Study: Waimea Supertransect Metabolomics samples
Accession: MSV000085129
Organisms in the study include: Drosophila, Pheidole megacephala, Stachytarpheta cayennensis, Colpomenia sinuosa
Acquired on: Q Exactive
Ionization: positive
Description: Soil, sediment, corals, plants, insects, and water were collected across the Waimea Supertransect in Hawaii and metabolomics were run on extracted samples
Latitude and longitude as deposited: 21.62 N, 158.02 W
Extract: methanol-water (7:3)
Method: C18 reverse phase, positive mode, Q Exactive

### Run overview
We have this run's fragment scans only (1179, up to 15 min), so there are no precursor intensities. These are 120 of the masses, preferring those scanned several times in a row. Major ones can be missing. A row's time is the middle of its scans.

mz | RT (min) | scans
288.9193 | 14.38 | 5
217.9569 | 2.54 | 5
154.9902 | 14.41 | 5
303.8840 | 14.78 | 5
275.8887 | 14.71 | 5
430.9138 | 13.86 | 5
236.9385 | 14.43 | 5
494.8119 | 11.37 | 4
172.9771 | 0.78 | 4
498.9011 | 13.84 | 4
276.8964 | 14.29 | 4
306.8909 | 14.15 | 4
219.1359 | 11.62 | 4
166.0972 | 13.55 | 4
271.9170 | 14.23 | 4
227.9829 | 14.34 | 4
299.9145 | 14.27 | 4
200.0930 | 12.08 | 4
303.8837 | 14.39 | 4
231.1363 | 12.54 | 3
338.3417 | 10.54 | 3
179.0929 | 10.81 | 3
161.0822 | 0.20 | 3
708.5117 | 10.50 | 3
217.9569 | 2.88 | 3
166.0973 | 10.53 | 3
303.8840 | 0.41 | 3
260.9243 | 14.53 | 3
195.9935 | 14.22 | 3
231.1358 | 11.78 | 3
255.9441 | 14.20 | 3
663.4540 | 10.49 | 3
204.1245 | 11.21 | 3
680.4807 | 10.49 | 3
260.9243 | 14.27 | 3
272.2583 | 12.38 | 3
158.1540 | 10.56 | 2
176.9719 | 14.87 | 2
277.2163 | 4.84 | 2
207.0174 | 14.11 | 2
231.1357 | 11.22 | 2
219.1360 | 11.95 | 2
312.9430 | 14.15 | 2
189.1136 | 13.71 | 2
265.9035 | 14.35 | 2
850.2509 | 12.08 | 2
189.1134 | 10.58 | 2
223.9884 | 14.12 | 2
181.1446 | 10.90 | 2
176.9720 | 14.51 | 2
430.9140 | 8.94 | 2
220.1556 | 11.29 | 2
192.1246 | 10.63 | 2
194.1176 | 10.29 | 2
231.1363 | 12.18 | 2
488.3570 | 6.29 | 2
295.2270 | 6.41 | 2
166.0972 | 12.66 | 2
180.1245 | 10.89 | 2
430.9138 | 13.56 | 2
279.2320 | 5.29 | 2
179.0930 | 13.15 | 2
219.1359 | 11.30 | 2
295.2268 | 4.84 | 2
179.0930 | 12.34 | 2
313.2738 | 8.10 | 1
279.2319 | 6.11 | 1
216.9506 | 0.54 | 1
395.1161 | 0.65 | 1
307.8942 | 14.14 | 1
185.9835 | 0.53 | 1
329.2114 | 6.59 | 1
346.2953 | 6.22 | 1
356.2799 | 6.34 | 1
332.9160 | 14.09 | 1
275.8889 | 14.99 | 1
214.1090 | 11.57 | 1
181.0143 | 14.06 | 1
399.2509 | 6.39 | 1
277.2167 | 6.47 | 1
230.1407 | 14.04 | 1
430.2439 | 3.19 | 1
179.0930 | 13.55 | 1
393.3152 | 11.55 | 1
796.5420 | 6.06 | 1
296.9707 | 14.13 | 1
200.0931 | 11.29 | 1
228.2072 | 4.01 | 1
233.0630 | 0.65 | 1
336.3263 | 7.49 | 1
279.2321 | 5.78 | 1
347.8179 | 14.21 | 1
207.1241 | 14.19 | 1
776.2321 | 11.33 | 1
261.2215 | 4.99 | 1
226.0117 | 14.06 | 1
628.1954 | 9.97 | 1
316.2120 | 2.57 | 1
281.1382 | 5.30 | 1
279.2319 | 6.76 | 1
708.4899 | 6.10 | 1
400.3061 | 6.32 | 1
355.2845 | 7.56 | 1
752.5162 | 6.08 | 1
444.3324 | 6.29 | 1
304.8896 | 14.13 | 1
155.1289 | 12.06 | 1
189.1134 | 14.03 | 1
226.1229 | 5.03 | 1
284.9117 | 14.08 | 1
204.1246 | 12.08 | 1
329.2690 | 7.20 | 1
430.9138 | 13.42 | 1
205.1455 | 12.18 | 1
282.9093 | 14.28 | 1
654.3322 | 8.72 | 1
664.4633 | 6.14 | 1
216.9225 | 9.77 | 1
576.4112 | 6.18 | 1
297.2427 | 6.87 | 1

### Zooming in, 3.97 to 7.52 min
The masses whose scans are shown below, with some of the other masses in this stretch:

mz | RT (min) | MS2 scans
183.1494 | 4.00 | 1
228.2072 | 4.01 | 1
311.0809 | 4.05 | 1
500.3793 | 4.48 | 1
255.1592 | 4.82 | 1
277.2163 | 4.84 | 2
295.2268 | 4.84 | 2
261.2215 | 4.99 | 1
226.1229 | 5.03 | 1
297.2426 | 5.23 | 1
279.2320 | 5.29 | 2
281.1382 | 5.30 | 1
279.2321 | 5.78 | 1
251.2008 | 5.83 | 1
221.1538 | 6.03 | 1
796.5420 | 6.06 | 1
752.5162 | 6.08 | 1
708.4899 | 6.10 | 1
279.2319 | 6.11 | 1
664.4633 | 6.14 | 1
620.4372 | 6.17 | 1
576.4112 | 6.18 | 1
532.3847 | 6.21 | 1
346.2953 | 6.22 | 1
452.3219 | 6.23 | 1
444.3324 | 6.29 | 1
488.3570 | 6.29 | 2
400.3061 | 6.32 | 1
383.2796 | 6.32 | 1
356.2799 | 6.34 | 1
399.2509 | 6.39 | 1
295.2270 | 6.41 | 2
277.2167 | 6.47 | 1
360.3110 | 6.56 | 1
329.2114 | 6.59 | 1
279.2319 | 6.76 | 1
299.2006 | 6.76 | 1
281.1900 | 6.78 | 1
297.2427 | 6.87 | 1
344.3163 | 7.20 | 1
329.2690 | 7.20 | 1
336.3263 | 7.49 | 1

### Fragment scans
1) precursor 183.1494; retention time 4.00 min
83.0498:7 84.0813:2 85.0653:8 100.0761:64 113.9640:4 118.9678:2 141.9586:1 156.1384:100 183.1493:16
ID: Composition C10H19N2O+; not identified further.
Assigned peaks:
- 183.1493 C10H19N2O+ precursor
- 156.1384 C9H18NO+ loss of HCN
- 100.0761 C5H10NO+ loss of C5H9N
- 85.0653 C5H9O+ loss of C5H10N2
- 83.0498 C5H7O+ loss of C5H12N2

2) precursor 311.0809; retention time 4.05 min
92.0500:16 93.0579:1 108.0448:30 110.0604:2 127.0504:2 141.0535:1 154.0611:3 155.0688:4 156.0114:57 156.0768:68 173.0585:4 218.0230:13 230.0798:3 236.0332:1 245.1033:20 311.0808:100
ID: [M+H]+ of Sulfadimethoxine (C12H14N4O4S); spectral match. N(c1cc(OC)nc(OC)n1)S(=O)(=O)c1ccc(N)cc1. Compound class: Benzenoids / Benzene and substituted derivatives.
Assigned peaks:
- 311.0808 C12H15N4O4S+ precursor
- 245.1033 C12H13N4O2+ loss of H2O2S
- 218.0230 C6H8N3O4S+ loss of C6H7N
- 156.0768 C6H10N3O2+ loss of C6H5NO2S
- 156.0114 C6H6NO2S+ loss of C6H9N3O2
- 154.0611 C6H8N3O2+ loss of C6H7NO2S
- 127.0504 C5H7N2O2+ loss of C7H8N2O2S
- 110.0604 C6H8NO+
- 108.0448 C6H6NO+
- 92.0500 C6H6N+

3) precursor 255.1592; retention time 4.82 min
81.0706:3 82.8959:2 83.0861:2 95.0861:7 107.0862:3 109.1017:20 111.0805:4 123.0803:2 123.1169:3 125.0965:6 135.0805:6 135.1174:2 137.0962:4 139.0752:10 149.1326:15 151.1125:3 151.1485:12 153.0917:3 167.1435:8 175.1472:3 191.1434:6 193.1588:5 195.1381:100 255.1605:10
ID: Ion C14H23O4+, likely [M+H]+ of C14H22O4; structure open.
Assigned peaks:
- 255.1605 C14H23O4+ precursor
- 195.1381 C12H19O2+ loss of C2H4O2
- 193.1588 C13H21O+ loss of CH2O3
- 191.1434 C13H19O+ loss of CH2O2 + H2O
- 167.1435 C11H19O+ loss of C3H4O3
- 151.1485 C11H19+ loss of C3H4O4
- 149.1326 C11H17+ loss of C3H6O4
- 139.0752 C8H11O2+ loss of C6H12O2
- 137.0962 C9H13O+ loss of C5H10O3
- 135.0805 C9H11O+ loss of C5H12O3
- 125.0965 C8H13O+ loss of C6H10O3
- 109.1017 C8H13+ loss of C6H10O4
- 95.0861 C7H11+ loss of C7H12O4

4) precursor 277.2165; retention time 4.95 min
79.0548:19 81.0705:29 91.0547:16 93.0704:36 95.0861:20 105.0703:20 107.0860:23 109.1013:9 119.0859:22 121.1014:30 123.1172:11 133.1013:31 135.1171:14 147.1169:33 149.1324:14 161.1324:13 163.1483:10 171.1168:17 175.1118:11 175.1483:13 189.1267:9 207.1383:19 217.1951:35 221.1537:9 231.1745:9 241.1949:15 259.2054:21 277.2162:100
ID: Composition C18H29O2+; not identified further.
Assigned peaks:
- 277.2162 C18H29O2+ precursor
- 231.1745 C16H23O+ loss of C2H6O
- 221.1537 C14H21O2+ loss of C4H8
- 217.1951 C16H25+ loss of C2H4O2
- 207.1383 C13H19O2+ loss of C5H10
- 175.1483 C13H19+ loss of C5H10O2
- 175.1118 C12H15O+ loss of C6H14O
- 163.1483 C12H19+ loss of C6H10O2
- 161.1324 C12H17+ loss of C6H12O2
- 149.1324 C11H17+ loss of C7H12O2
- 147.1169 C11H15+ loss of C7H14O2
- 135.1171 C10H15+ loss of C8H14O2
- 133.1013 C10H13+ loss of C8H16O2
- 123.1172 C9H15+ loss of C9H14O2
- 121.1014 C9H13+ loss of C9H16O2
- 119.0859 C9H11+ loss of C9H18O2
- 109.1013 C8H13+ loss of C10H16O2
- 107.0860 C8H11+ loss of C10H18O2
- 105.0703 C8H9+ loss of C10H20O2
- 95.0861 C7H11+ loss of C11H18O2
- 93.0704 C7H9+ loss of C11H20O2
- 91.0547 C7H7+ loss of C11H22O2
- 81.0705 C6H9+ loss of C12H20O2
- 79.0548 C6H7+ loss of C12H22O2

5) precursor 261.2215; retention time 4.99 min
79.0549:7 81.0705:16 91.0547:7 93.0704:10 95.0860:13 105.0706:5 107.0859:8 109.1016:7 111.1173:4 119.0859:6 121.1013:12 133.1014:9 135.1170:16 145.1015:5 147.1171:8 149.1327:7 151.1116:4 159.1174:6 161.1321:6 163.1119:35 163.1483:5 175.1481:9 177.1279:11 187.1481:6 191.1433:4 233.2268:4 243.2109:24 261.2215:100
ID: Composition C18H29O+; not identified further.
Assigned peaks:
- 261.2215 C18H29O+ precursor
- 243.2109 C18H27+ loss of H2O
- 233.2268 C17H29+ loss of CO
- 191.1433 C13H19O+ loss of C5H10
- 187.1481 C14H19+ loss of C4H10O
- 177.1279 C12H17O+ loss of C6H12
- 175.1481 C13H19+ loss of C5H10O
- 163.1483 C12H19+ loss of C6H10O
- 163.1119 C11H15O+ loss of C7H14
- 161.1321 C12H17+ loss of C6H12O
- 159.1174 C12H15+ loss of C6H14O
- 151.1116 C10H15O+ loss of C8H14
- 149.1327 C11H17+ loss of C7H12O
- 147.1171 C11H15+ loss of C7H14O
- 145.1015 C11H13+ loss of C7H16O
- 135.1170 C10H15+ loss of C8H14O
- 133.1014 C10H13+ loss of C8H16O
- 121.1013 C9H13+ loss of C9H16O
- 119.0859 C9H11+ loss of C9H18O
- 111.1173 C8H15+ loss of C10H14O
- 109.1016 C8H13+ loss of C10H16O
- 107.0859 C8H11+ loss of C10H18O
- 105.0706 C8H9+ loss of C10H20O
- 95.0860 C7H11+ loss of C11H18O
- 93.0704 C7H9+ loss of C11H20O
- 91.0547 C7H7+ loss of C11H22O
- 81.0705 C6H9+ loss of C12H20O
- 79.0549 C6H7+ loss of C12H22O

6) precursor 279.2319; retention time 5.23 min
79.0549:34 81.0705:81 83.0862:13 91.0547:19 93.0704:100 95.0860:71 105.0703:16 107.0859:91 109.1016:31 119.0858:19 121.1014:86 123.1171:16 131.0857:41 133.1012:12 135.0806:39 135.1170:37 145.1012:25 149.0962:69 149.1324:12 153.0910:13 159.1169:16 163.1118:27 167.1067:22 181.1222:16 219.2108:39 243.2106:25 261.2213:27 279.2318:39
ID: Composition C18H31O2+; not identified further. Likely class: Fatty Acyls.
Assigned peaks:
- 279.2318 C18H31O2+ precursor
- 261.2213 C18H29O+ loss of H2O
- 243.2106 C18H27+ loss of 2 H2O
- 219.2108 C16H27+ loss of C2H4O2
- 181.1222 C11H17O2+ loss of C7H14
- 167.1067 C10H15O2+ loss of C8H16
- 163.1118 C11H15O+ loss of C7H16O
- 153.0910 C9H13O2+ loss of C9H18
- 149.1324 C11H17+ loss of C7H14O2
- 149.0962 C10H13O+ loss of C8H18O
- 145.1012 C11H13+
- 135.1170 C10H15+ loss of C8H16O2
- 135.0806 C9H11O+ loss of C9H20O
- 133.1012 C10H13+ loss of C8H18O2
- 131.0857 C10H11+
- 123.1171 C9H15+ loss of C9H16O2
- 121.1014 C9H13+ loss of C9H18O2
- 119.0858 C9H11+ loss of C9H20O2
- 109.1016 C8H13+ loss of C10H18O2
- 107.0859 C8H11+ loss of C10H20O2
- 105.0703 C8H9+ loss of C10H22O2
- 95.0860 C7H11+ loss of C11H20O2
- 93.0704 C7H9+ loss of C11H22O2
- 91.0547 C7H7+ loss of C11H24O2
- 83.0862 C6H11+ loss of C12H20O2
- 81.0705 C6H9+ loss of C12H22O2
- 79.0549 C6H7+

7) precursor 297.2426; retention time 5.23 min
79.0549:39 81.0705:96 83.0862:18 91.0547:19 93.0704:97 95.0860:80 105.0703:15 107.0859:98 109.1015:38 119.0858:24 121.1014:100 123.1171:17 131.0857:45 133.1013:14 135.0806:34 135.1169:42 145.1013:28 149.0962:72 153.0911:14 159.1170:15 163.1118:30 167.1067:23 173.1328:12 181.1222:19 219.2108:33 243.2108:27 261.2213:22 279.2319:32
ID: Composition C18H33O3+; not identified further.
Assigned peaks:
- 279.2319 C18H31O2+ loss of H2O
- 261.2213 C18H29O+ loss of 2 H2O
- 243.2108 C18H27+ loss of 3 H2O
- 219.2108 C16H27+ loss of C2H6O3
- 181.1222 C11H17O2+ loss of C7H16O
- 167.1067 C10H15O2+ loss of C8H18O
- 163.1118 C11H15O+
- 159.1170 C12H15+
- 153.0911 C9H13O2+ loss of C9H20O
- 149.0962 C10H13O+
- 145.1013 C11H13+
- 135.1169 C10H15+ loss of C8H18O3
- 135.0806 C9H11O+
- 133.1013 C10H13+
- 131.0857 C10H11+
- 123.1171 C9H15+ loss of C9H18O3
- 121.1014 C9H13+ loss of C9H20O3
- 119.0858 C9H11+
- 109.1015 C8H13+ loss of C10H20O3
- 107.0859 C8H11+ loss of C10H22O3
- 105.0703 C8H9+
- 95.0860 C7H11+
- 93.0704 C7H9+
- 91.0547 C7H7+
- 83.0862 C6H11+
- 81.0705 C6H9+
- 79.0549 C6H7+

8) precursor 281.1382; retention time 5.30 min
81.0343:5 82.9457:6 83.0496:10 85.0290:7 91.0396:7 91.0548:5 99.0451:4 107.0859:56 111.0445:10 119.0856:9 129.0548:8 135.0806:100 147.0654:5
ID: Composition C15H21O5+; not identified further.
Assigned peaks:
- 147.0654 C6H11O4+ loss of C9H10O
- 135.0806 C9H11O+ loss of C6H10O4
- 129.0548 C6H9O3+ loss of C9H12O2
- 119.0856 C9H11+ loss of C6H10O5
- 111.0445 C6H7O2+ loss of C9H14O3
- 107.0859 C8H11+ loss of C7H10O5
- 91.0548 C7H7+ loss of C8H14O5
- 91.0396 C3H7O3+ loss of C12H14O2
- 85.0290 C4H5O2+ loss of C11H16O3
- 83.0496 C5H7O+ loss of C10H14O4
- 81.0343 C5H5O+
Chance of each structure for C15H22O6 [M+H-H2O]+:
- 0.09 Cc1ccc(C2OC(CO)C(O)C(C(O)CO)O2)cc1C
- 0.05 Cc1ccc(C2OCC(O)C(C(O)C(O)CO)O2)c(C)c1
- 0.86 other

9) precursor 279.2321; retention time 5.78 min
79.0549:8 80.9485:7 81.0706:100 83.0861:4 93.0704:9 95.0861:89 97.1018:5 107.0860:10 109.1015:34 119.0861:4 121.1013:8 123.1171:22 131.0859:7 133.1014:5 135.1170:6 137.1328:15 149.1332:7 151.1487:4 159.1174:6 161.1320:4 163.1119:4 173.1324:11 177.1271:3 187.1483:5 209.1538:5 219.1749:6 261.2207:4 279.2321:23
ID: [M+H]+ of FA 18:3, C18H30O2; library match, given at the level the spectrum supports. Double-bond position and branching are not determined. Class: fatty acid.
Assigned peaks:
- 279.2321 C18H31O2+ precursor
- 209.1538 C13H21O2+ loss of C5H10
- 177.1271 C12H17O+ loss of C6H14O
- 163.1119 C11H15O+ loss of C7H16O
- 151.1487 C11H19+ loss of C7H12O2
- 149.1332 C11H17+ loss of C7H14O2
- 137.1328 C10H17+ loss of C8H14O2
- 135.1170 C10H15+ loss of C8H16O2
- 133.1014 C10H13+ loss of C8H18O2
- 131.0859 C10H11+
- 123.1171 C9H15+ loss of C9H16O2
- 121.1013 C9H13+ loss of C9H18O2
- 119.0861 C9H11+ loss of C9H20O2
- 109.1015 C8H13+ loss of C10H18O2
- 107.0860 C8H11+ loss of C10H20O2
- 97.1018 C7H13+ loss of C11H18O2
- 95.0861 C7H11+ loss of C11H20O2
- 93.0704 C7H9+ loss of C11H22O2
- 83.0861 C6H11+ loss of C12H20O2
- 81.0706 C6H9+ loss of C12H22O2
- 79.0549 C6H7+

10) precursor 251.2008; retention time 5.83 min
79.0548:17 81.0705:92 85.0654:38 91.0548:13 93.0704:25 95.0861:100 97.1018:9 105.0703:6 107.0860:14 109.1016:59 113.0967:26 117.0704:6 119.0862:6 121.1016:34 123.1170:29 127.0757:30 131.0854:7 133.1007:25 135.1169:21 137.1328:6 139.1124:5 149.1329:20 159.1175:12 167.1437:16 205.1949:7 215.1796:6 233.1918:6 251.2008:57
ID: Composition C16H27O2+; not identified further.
Assigned peaks:
- 251.2008 C16H27O2+ precursor
- 233.1918 C16H25O+ loss of H2O
- 215.1796 C16H23+ loss of 2 H2O
- 205.1949 C15H25+ loss of CH2O2
- 167.1437 C11H19O+ loss of C5H8O
- 149.1329 C11H17+ loss of C5H10O2
- 139.1124 C9H15O+ loss of C7H12O
- 137.1328 C10H17+ loss of C6H10O2
- 135.1169 C10H15+ loss of C6H12O2
- 133.1007 C10H13+ loss of C6H14O2
- 131.0854 C10H11+
- 127.0757 C7H11O2+ loss of C9H16
- 123.1170 C9H15+ loss of C7H12O2
- 121.1016 C9H13+ loss of C7H14O2
- 119.0862 C9H11+ loss of C7H16O2
- 117.0704 C9H9+
- 113.0967 C7H13O+ loss of C9H14O
- 109.1016 C8H13+ loss of C8H14O2
- 107.0860 C8H11+ loss of C8H16O2
- 105.0703 C8H9+ loss of C8H18O2
- 97.1018 C7H13+ loss of C9H14O2
- 95.0861 C7H11+ loss of C9H16O2
- 93.0704 C7H9+ loss of C9H18O2
- 91.0548 C7H7+ loss of C9H20O2
- 85.0654 C5H9O+ loss of C11H18O
- 81.0705 C6H9+ loss of C10H18O2
- 79.0548 C6H7+ loss of C10H20O2

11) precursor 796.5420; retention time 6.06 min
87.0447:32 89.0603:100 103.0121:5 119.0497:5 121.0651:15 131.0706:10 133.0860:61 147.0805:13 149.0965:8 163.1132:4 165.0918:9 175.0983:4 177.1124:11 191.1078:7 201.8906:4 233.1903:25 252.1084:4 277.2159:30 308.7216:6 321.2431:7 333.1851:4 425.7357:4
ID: Ion C40H78NO14+, likely [M+NH4]+ of C40H74O14; structure open. Likely class: Benzene and substituted derivatives.
Assigned peaks:
- 333.1851 C23H25O2+
- 321.2431 C20H33O3+
- 252.1084 C9H18NO7+
- 233.1903 C16H25O+
- 191.1078 C12H15O2+
- 177.1124 C8H17O4+
- 165.0918 C10H13O2+
- 149.0965 C10H13O+
- 147.0805 C10H11O+
- 133.0860 C6H13O3+
- 131.0706 C6H11O3+
- 121.0651 C8H9O+
- 119.0497 C8H7O+
- 89.0603 C4H9O2+
- 87.0447 C4H7O2+
Chance of each structure for C40H74O14 [M+NH4]+:
- 0.48 Triton X-100.13, CC(C)(C)CC(C)(C)c1ccc(OCCOCCOCCOCCOCCOCCOCCOCCOCCOCCOCCOCCOCCO)cc1
- 0.15 CCCCCCCCc1ccc(OCCOCCOCCOCCOCCOCCOCCOCCOCCOCCOCCOCCOCCO)cc1
- 0.37 other

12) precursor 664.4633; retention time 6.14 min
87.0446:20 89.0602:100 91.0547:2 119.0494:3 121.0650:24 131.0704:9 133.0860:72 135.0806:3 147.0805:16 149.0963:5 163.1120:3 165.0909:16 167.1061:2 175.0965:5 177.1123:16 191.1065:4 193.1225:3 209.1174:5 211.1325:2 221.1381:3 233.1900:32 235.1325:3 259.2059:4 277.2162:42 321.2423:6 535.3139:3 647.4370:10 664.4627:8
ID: Ion C34H66NO11+, likely [M+NH4]+ of C34H62O11; structure open.
Assigned peaks:
- 664.4627 C34H66NO11+ precursor
- 647.4370 C34H63O11+ loss of NH3
- 233.1900 C16H25O+
- 209.1174 C12H17O3+
- 191.1065 C12H15O2+
- 177.1123 C8H17O4+
- 175.0965 C8H15O4+
- 165.0909 C10H13O2+
- 149.0963 C10H13O+
- 147.0805 C10H11O+
- 133.0860 C6H13O3+
- 131.0704 C6H11O3+
- 121.0650 C8H9O+
- 89.0602 C4H9O2+
- 87.0446 C4H7O2+
Chance of each structure for C34H62O11 [M+NH4]+:
- 0.48 Oxtoxynol-10, CC(C)(C)CC(C)(C)c1ccc(OCCOCCOCCOCCOCCOCCOCCOCCOCCOCCO)cc1
- 0.10 CCCCCCCCc1ccc(OCCOCCOCCOCCOCCOCCOCCOCCOCCOCCO)cc1
- 0.42 other

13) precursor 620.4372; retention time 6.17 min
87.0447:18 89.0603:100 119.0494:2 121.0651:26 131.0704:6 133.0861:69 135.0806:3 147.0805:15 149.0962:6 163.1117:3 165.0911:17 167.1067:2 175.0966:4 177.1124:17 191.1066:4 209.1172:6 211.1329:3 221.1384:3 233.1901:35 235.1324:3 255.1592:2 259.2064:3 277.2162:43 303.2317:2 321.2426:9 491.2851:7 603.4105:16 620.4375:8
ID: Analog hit: Nonoxynol-9 | CCCCCCCCCc1ccc(OCCOCCOCCOCCOCCOCCOCCOCCOCCO)cc1 | [M+NH4]+ | delta -14.0157 | -CH2. (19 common, 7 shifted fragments) Ion C32H62NO10+, neutral C32H58O10. Suggests one CH2 fewer (demethylated form or lower homolog). The formula is firmer than the structure.
Assigned peaks:
- 620.4375 C32H62NO10+ precursor
- 603.4105 C32H59O10+ loss of NH3
- 491.2851 C24H43O10+ loss of C8H19N
- 321.2426 C20H33O3+
- 277.2162 C18H29O2+
- 259.2064 C18H27O+
- 233.1901 C16H25O+
- 221.1384 C10H21O5+
- 211.1329 C12H19O3+
- 209.1172 C12H17O3+
- 191.1066 C12H15O2+
- 177.1124 C8H17O4+
- 175.0966 C8H15O4+
- 165.0911 C10H13O2+
- 163.1117 C11H15O+
- 149.0962 C10H13O+
- 147.0805 C10H11O+
- 135.0806 C9H11O+
- 133.0861 C6H13O3+
- 131.0704 C6H11O3+
- 121.0651 C8H9O+
- 119.0494 C8H7O+
- 89.0603 C4H9O2+
- 87.0447 C4H7O2+

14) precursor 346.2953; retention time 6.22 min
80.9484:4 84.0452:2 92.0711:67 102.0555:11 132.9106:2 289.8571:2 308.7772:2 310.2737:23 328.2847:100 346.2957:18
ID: Ion C19H40NO4+, likely [M+H]+ of C19H39NO4; structure open.
Assigned peaks:
- 346.2957 C19H40NO4+ precursor
- 328.2847 C19H38NO3+ loss of H2O
- 102.0555 C4H8NO2+
- 92.0711 C3H10NO2+
Chance of each structure for C19H39NO4 [M+H]+:
- 0.14 CCCCCCCCCCCCCCC(O)C(=O)NC(CO)CO (in silico)
- 0.86 other

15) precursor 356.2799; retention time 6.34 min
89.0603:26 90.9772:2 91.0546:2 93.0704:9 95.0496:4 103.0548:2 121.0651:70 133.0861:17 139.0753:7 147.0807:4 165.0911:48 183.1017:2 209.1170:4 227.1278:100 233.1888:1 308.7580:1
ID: Composition C20H38NO4+; not identified further. Likely class: Benzene and substituted derivatives.
Assigned peaks:
- 227.1278 C12H19O4+ loss of C8H19N
- 165.0911 C10H13O2+
- 139.0753 C8H11O2+
- 121.0651 C8H9O+
- 93.0704 C7H9+

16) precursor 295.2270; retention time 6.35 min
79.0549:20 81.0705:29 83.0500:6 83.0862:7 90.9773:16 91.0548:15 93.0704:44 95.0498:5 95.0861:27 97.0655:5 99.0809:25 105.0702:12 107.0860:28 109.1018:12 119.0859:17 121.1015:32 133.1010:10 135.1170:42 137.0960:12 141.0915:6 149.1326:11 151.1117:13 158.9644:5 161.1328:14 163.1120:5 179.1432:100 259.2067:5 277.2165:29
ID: Ion C18H31O3+, likely [M+H]+ of C18H30O3; structure open.
Assigned peaks:
- 277.2165 C18H29O2+ loss of H2O
- 259.2067 C18H27O+ loss of 2 H2O
- 179.1432 C12H19O+ loss of C6H12O2
- 163.1120 C11H15O+ loss of C7H16O2
- 161.1328 C12H17+ loss of C6H14O3
- 151.1117 C10H15O+ loss of C8H16O2
- 149.1326 C11H17+ loss of C7H14O3
- 141.0915 C8H13O2+ loss of C10H18O
- 137.0960 C9H13O+ loss of C9H18O2
- 135.1170 C10H15+ loss of C8H16O3
- 133.1010 C10H13+ loss of C8H18O3
- 121.1015 C9H13+ loss of C9H18O3
- 119.0859 C9H11+ loss of C9H20O3
- 109.1018 C8H13+ loss of C10H18O3
- 107.0860 C8H11+ loss of C10H20O3
- 105.0702 C8H9+ loss of C10H22O3
- 99.0809 C6H11O+ loss of C12H20O2
- 97.0655 C6H9O+ loss of C12H22O2
- 95.0861 C7H11+
- 95.0498 C6H7O+
- 93.0704 C7H9+
- 91.0548 C7H7+
- 83.0862 C6H11+
- 83.0500 C5H7O+
- 81.0705 C6H9+
- 79.0549 C6H7+

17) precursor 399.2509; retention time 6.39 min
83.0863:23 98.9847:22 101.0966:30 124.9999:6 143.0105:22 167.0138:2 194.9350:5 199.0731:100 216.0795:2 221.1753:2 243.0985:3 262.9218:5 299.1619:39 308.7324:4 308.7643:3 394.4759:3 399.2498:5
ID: C18H39O7P, [M+H]+: Tri(butoxyethyl)phosphate or an isomer (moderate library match). CCCCOCCOP(=O)(OCCOCCCC)OCCOCCCC. Compound class: Organic phosphoric acids and derivatives.
Assigned peaks:
- 399.2498 C18H40O7P+ precursor
- 299.1619 C12H28O6P+ loss of C6H12O
- 199.0731 C6H16O5P+
- 143.0105 C2H8O5P+
- 124.9999 C2H6O4P+
- 101.0966 C6H13O+
- 98.9847 H4O4P+
- 83.0863 C6H11+

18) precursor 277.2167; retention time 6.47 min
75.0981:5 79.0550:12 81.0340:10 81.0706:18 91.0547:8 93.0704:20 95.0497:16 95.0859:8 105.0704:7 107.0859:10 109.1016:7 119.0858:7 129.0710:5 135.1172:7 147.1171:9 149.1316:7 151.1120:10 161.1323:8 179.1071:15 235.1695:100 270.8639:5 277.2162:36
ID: Elutes with scan 16, and the two masses fit one molecule, C18H30O3, as [M+H]+ there and [M+H-H2O]+ here. That would make the ion C18H29O2+.
Assigned peaks:
- 277.2162 C18H29O2+ precursor
- 235.1695 C15H23O2+ loss of C3H6
- 179.1071 C11H15O2+ loss of C7H14
- 161.1323 C12H17+ loss of C6H12O2
- 151.1120 C10H15O+ loss of C8H14O
- 147.1171 C11H15+ loss of C7H14O2
- 135.1172 C10H15+ loss of C8H14O2
- 129.0710 C10H9+
- 119.0858 C9H11+ loss of C9H18O2
- 109.1016 C8H13+ loss of C10H16O2
- 107.0859 C8H11+ loss of C10H18O2
- 105.0704 C8H9+ loss of C10H20O2
- 95.0859 C7H11+ loss of C11H18O2
- 95.0497 C6H7O+ loss of C12H22O
- 93.0704 C7H9+ loss of C11H20O2
- 91.0547 C7H7+ loss of C11H22O2
- 81.0706 C6H9+ loss of C12H20O2
- 81.0340 C5H5O+ loss of C13H24O
- 79.0550 C6H7+ loss of C12H22O2

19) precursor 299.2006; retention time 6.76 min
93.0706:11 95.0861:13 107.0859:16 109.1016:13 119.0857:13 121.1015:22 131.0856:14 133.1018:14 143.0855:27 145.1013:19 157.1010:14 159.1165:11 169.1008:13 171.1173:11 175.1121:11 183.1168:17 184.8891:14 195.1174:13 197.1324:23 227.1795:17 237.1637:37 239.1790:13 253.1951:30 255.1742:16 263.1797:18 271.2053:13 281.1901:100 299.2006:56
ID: Composition C20H27O2+; not identified further.
Assigned peaks:
- 299.2006 C20H27O2+ precursor
- 281.1901 C20H25O+ loss of H2O
- 263.1797 C20H23+ loss of 2 H2O
- 253.1951 C19H25+ loss of CH2O2
- 237.1637 C18H21+ loss of C2H6O2
- 227.1795 C17H23+ loss of C3H4O2
- 197.1324 C15H17+ loss of C5H10O2
- 195.1174 C15H15+ loss of C5H12O2
- 183.1168 C14H15+ loss of C6H12O2
- 175.1121 C12H15O+ loss of C8H12O
- 171.1173 C13H15+ loss of C7H12O2
- 169.1008 C13H13+ loss of C7H14O2
- 159.1165 C12H15+ loss of C8H12O2
- 157.1010 C12H13+ loss of C8H14O2
- 145.1013 C11H13+ loss of C9H14O2
- 143.0855 C11H11+ loss of C9H16O2
- 133.1018 C10H13+ loss of C10H14O2
- 131.0856 C10H11+ loss of C10H16O2
- 121.1015 C9H13+ loss of C11H14O2
- 119.0857 C9H11+ loss of C11H16O2
- 109.1016 C8H13+ loss of C12H14O2
- 107.0859 C8H11+ loss of C12H16O2
- 95.0861 C7H11+
- 93.0706 C7H9+
Chance of each structure for C20H30O4 [M+H-2H2O]+:
- 0.10 C=C1C2CC(O)C3C4(C)CCC(=O)C(C)(C)C4CC(O)C3(C2)C1O
- 0.90 other

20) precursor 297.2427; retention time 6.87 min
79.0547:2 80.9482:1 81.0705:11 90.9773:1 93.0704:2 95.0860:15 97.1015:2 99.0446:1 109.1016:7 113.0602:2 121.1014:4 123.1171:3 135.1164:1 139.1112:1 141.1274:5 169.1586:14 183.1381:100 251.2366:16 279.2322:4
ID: Composition C18H33O3+; not identified further.
Assigned peaks:
- 183.1381 C11H19O2+ loss of C7H14O
- 169.1586 C11H21O+ loss of C7H12O2
- 141.1274 C9H17O+ loss of C9H16O2
- 121.1014 C9H13+ loss of C9H20O3
- 109.1016 C8H13+ loss of C10H20O3
- 95.0860 C7H11+
- 81.0705 C6H9+

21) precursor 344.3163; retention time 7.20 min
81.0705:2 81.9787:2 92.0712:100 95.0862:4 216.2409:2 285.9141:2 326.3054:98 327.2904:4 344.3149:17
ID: Ion C20H42NO3+, likely [M+H]+ of C20H41NO3; structure open.
Assigned peaks:
- 344.3149 C20H42NO3+ precursor
- 326.3054 C20H40NO2+ loss of H2O
- 92.0712 C3H10NO2+

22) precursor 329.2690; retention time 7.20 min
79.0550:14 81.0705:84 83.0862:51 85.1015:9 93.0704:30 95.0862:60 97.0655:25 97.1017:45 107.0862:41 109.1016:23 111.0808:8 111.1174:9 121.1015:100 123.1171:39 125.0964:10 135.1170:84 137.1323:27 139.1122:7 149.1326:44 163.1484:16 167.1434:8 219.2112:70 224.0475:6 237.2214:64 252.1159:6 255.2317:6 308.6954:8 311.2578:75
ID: Ion C19H37O4+, likely [M+H]+ of C19H36O4; structure open. Likely class: Glycerolipids.
Assigned peaks:
- 237.2214 C16H29O+ loss of C3H8O3
- 219.2112 C16H27+
- 167.1434 C11H19O+ loss of C8H18O3
- 163.1484 C12H19+
- 149.1326 C11H17+
- 139.1122 C9H15O+ loss of C10H22O3
- 137.1323 C10H17+ loss of C9H20O4
- 135.1170 C10H15+
- 125.0964 C8H13O+
- 123.1171 C9H15+
- 121.1015 C9H13+
- 111.1174 C8H15+
- 111.0808 C7H11O+
- 109.1016 C8H13+
- 107.0862 C8H11+
- 97.1017 C7H13+
- 97.0655 C6H9O+
- 95.0862 C7H11+
- 93.0704 C7H9+
- 85.1015 C6H13+
- 83.0862 C6H11+
- 81.0705 C6H9+
- 79.0550 C6H7+

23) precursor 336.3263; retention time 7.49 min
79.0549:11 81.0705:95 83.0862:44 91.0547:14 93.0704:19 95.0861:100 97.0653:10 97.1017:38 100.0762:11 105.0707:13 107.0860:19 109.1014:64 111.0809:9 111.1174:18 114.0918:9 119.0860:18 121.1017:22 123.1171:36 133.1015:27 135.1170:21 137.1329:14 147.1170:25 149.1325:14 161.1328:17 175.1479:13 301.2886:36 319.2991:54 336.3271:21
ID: Ion C22H42NO+, likely [M+H]+ of C22H41NO; structure open.
Assigned peaks:
- 336.3271 C22H42NO+ precursor
- 175.1479 C13H19+
- 161.1328 C12H17+
- 149.1325 C11H17+ loss of C11H25NO
- 147.1170 C11H15+
- 137.1329 C10H17+ loss of C12H25NO
- 135.1170 C10H15+
- 133.1015 C10H13+
- 123.1171 C9H15+
- 121.1017 C9H13+
- 119.0860 C9H11+
- 114.0918 C6H12NO+
- 111.1174 C8H15+
- 111.0809 C7H11O+
- 109.1014 C8H13+
- 107.0860 C8H11+
- 105.0707 C8H9+
- 100.0762 C5H10NO+
- 97.1017 C7H13+
- 97.0653 C6H9O+
- 95.0861 C7H11+
- 93.0704 C7H9+
- 91.0547 C7H7+
- 83.0862 C6H11+
- 81.0705 C6H9+
- 79.0549 C6H7+

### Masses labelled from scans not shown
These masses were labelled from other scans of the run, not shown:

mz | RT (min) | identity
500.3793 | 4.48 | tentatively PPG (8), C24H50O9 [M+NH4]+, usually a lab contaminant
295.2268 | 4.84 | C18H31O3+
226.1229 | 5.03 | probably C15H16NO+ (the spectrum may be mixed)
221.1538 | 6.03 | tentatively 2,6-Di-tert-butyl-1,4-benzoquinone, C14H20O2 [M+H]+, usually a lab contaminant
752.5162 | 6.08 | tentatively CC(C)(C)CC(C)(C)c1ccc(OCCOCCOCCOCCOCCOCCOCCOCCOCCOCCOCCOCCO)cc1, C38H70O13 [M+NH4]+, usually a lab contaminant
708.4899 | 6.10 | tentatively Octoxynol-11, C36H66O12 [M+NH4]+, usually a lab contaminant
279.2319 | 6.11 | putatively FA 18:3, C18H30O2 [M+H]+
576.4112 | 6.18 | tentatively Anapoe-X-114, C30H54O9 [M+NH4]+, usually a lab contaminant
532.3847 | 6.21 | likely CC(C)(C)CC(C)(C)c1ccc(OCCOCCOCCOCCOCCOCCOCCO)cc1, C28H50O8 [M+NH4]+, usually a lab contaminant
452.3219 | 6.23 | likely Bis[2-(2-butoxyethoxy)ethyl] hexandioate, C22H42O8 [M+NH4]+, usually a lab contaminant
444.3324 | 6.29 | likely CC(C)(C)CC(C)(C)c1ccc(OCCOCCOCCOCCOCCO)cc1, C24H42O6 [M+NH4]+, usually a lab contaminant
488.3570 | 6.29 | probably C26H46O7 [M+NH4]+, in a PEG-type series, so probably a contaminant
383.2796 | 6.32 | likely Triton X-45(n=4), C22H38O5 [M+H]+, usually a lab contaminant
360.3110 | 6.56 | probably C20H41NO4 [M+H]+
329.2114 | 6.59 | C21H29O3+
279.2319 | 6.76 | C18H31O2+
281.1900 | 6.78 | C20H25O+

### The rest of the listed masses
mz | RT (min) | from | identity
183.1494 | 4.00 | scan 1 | C10H19N2O+
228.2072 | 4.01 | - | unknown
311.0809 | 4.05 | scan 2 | putatively Sulfadimethoxine, C12H14N4O4S [M+H]+, often an added standard
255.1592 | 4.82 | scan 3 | probably C14H22O4 [M+H]+
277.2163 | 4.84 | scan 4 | C18H29O2+
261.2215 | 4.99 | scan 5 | C18H29O+
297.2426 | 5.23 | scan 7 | C18H33O3+
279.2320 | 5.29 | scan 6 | C18H31O2+
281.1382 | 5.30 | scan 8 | C15H21O5+
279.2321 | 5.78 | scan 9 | putatively FA 18:3, C18H30O2 [M+H]+
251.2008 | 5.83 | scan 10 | C16H27O2+
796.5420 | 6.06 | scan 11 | probably C40H74O14 [M+NH4]+, in a PEG-type series, so probably a contaminant
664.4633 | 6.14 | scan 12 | probably C34H62O11 [M+NH4]+, in a PEG-type series, so probably a contaminant
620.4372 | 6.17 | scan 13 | probably C32H58O10 [M+NH4]+, in a PEG-type series, so probably a contaminant
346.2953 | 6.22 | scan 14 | probably C19H39NO4 [M+H]+
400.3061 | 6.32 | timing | probably [M+NH4]+ of the molecule that gives 383.2796 (likely Triton X-45(n=4)), usually a lab contaminant
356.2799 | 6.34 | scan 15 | C20H38NO4+, in a PEG-type series, so probably a contaminant
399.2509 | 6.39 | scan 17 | tentatively Tri(butoxyethyl)phosphate or an isomer, C18H39O7P [M+H]+, usually a lab contaminant
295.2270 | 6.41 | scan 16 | probably C18H30O3 [M+H]+
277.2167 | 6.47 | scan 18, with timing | probably [M+H-H2O]+ of the molecule that gives 295.2270 (C18H30O3)
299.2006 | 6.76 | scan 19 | C20H27O2+
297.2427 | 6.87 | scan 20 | C18H33O3+
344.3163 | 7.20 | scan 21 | probably C20H41NO3 [M+H]+
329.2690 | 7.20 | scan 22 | probably C19H36O4 [M+H]+
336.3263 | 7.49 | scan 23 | probably C22H41NO [M+H]+

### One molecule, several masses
- At 6.32 min, 2 masses probably come from one molecule, likely Triton X-45(n=4) (C22H38O5), usually a lab contaminant: 383.2796 [M+H]+ and 400.3061 [M+NH4]+.
- At 6.41 min, 2 masses probably come from one molecule, C18H30O3: 295.2270 [M+H]+ and 277.2167 [M+H-H2O]+.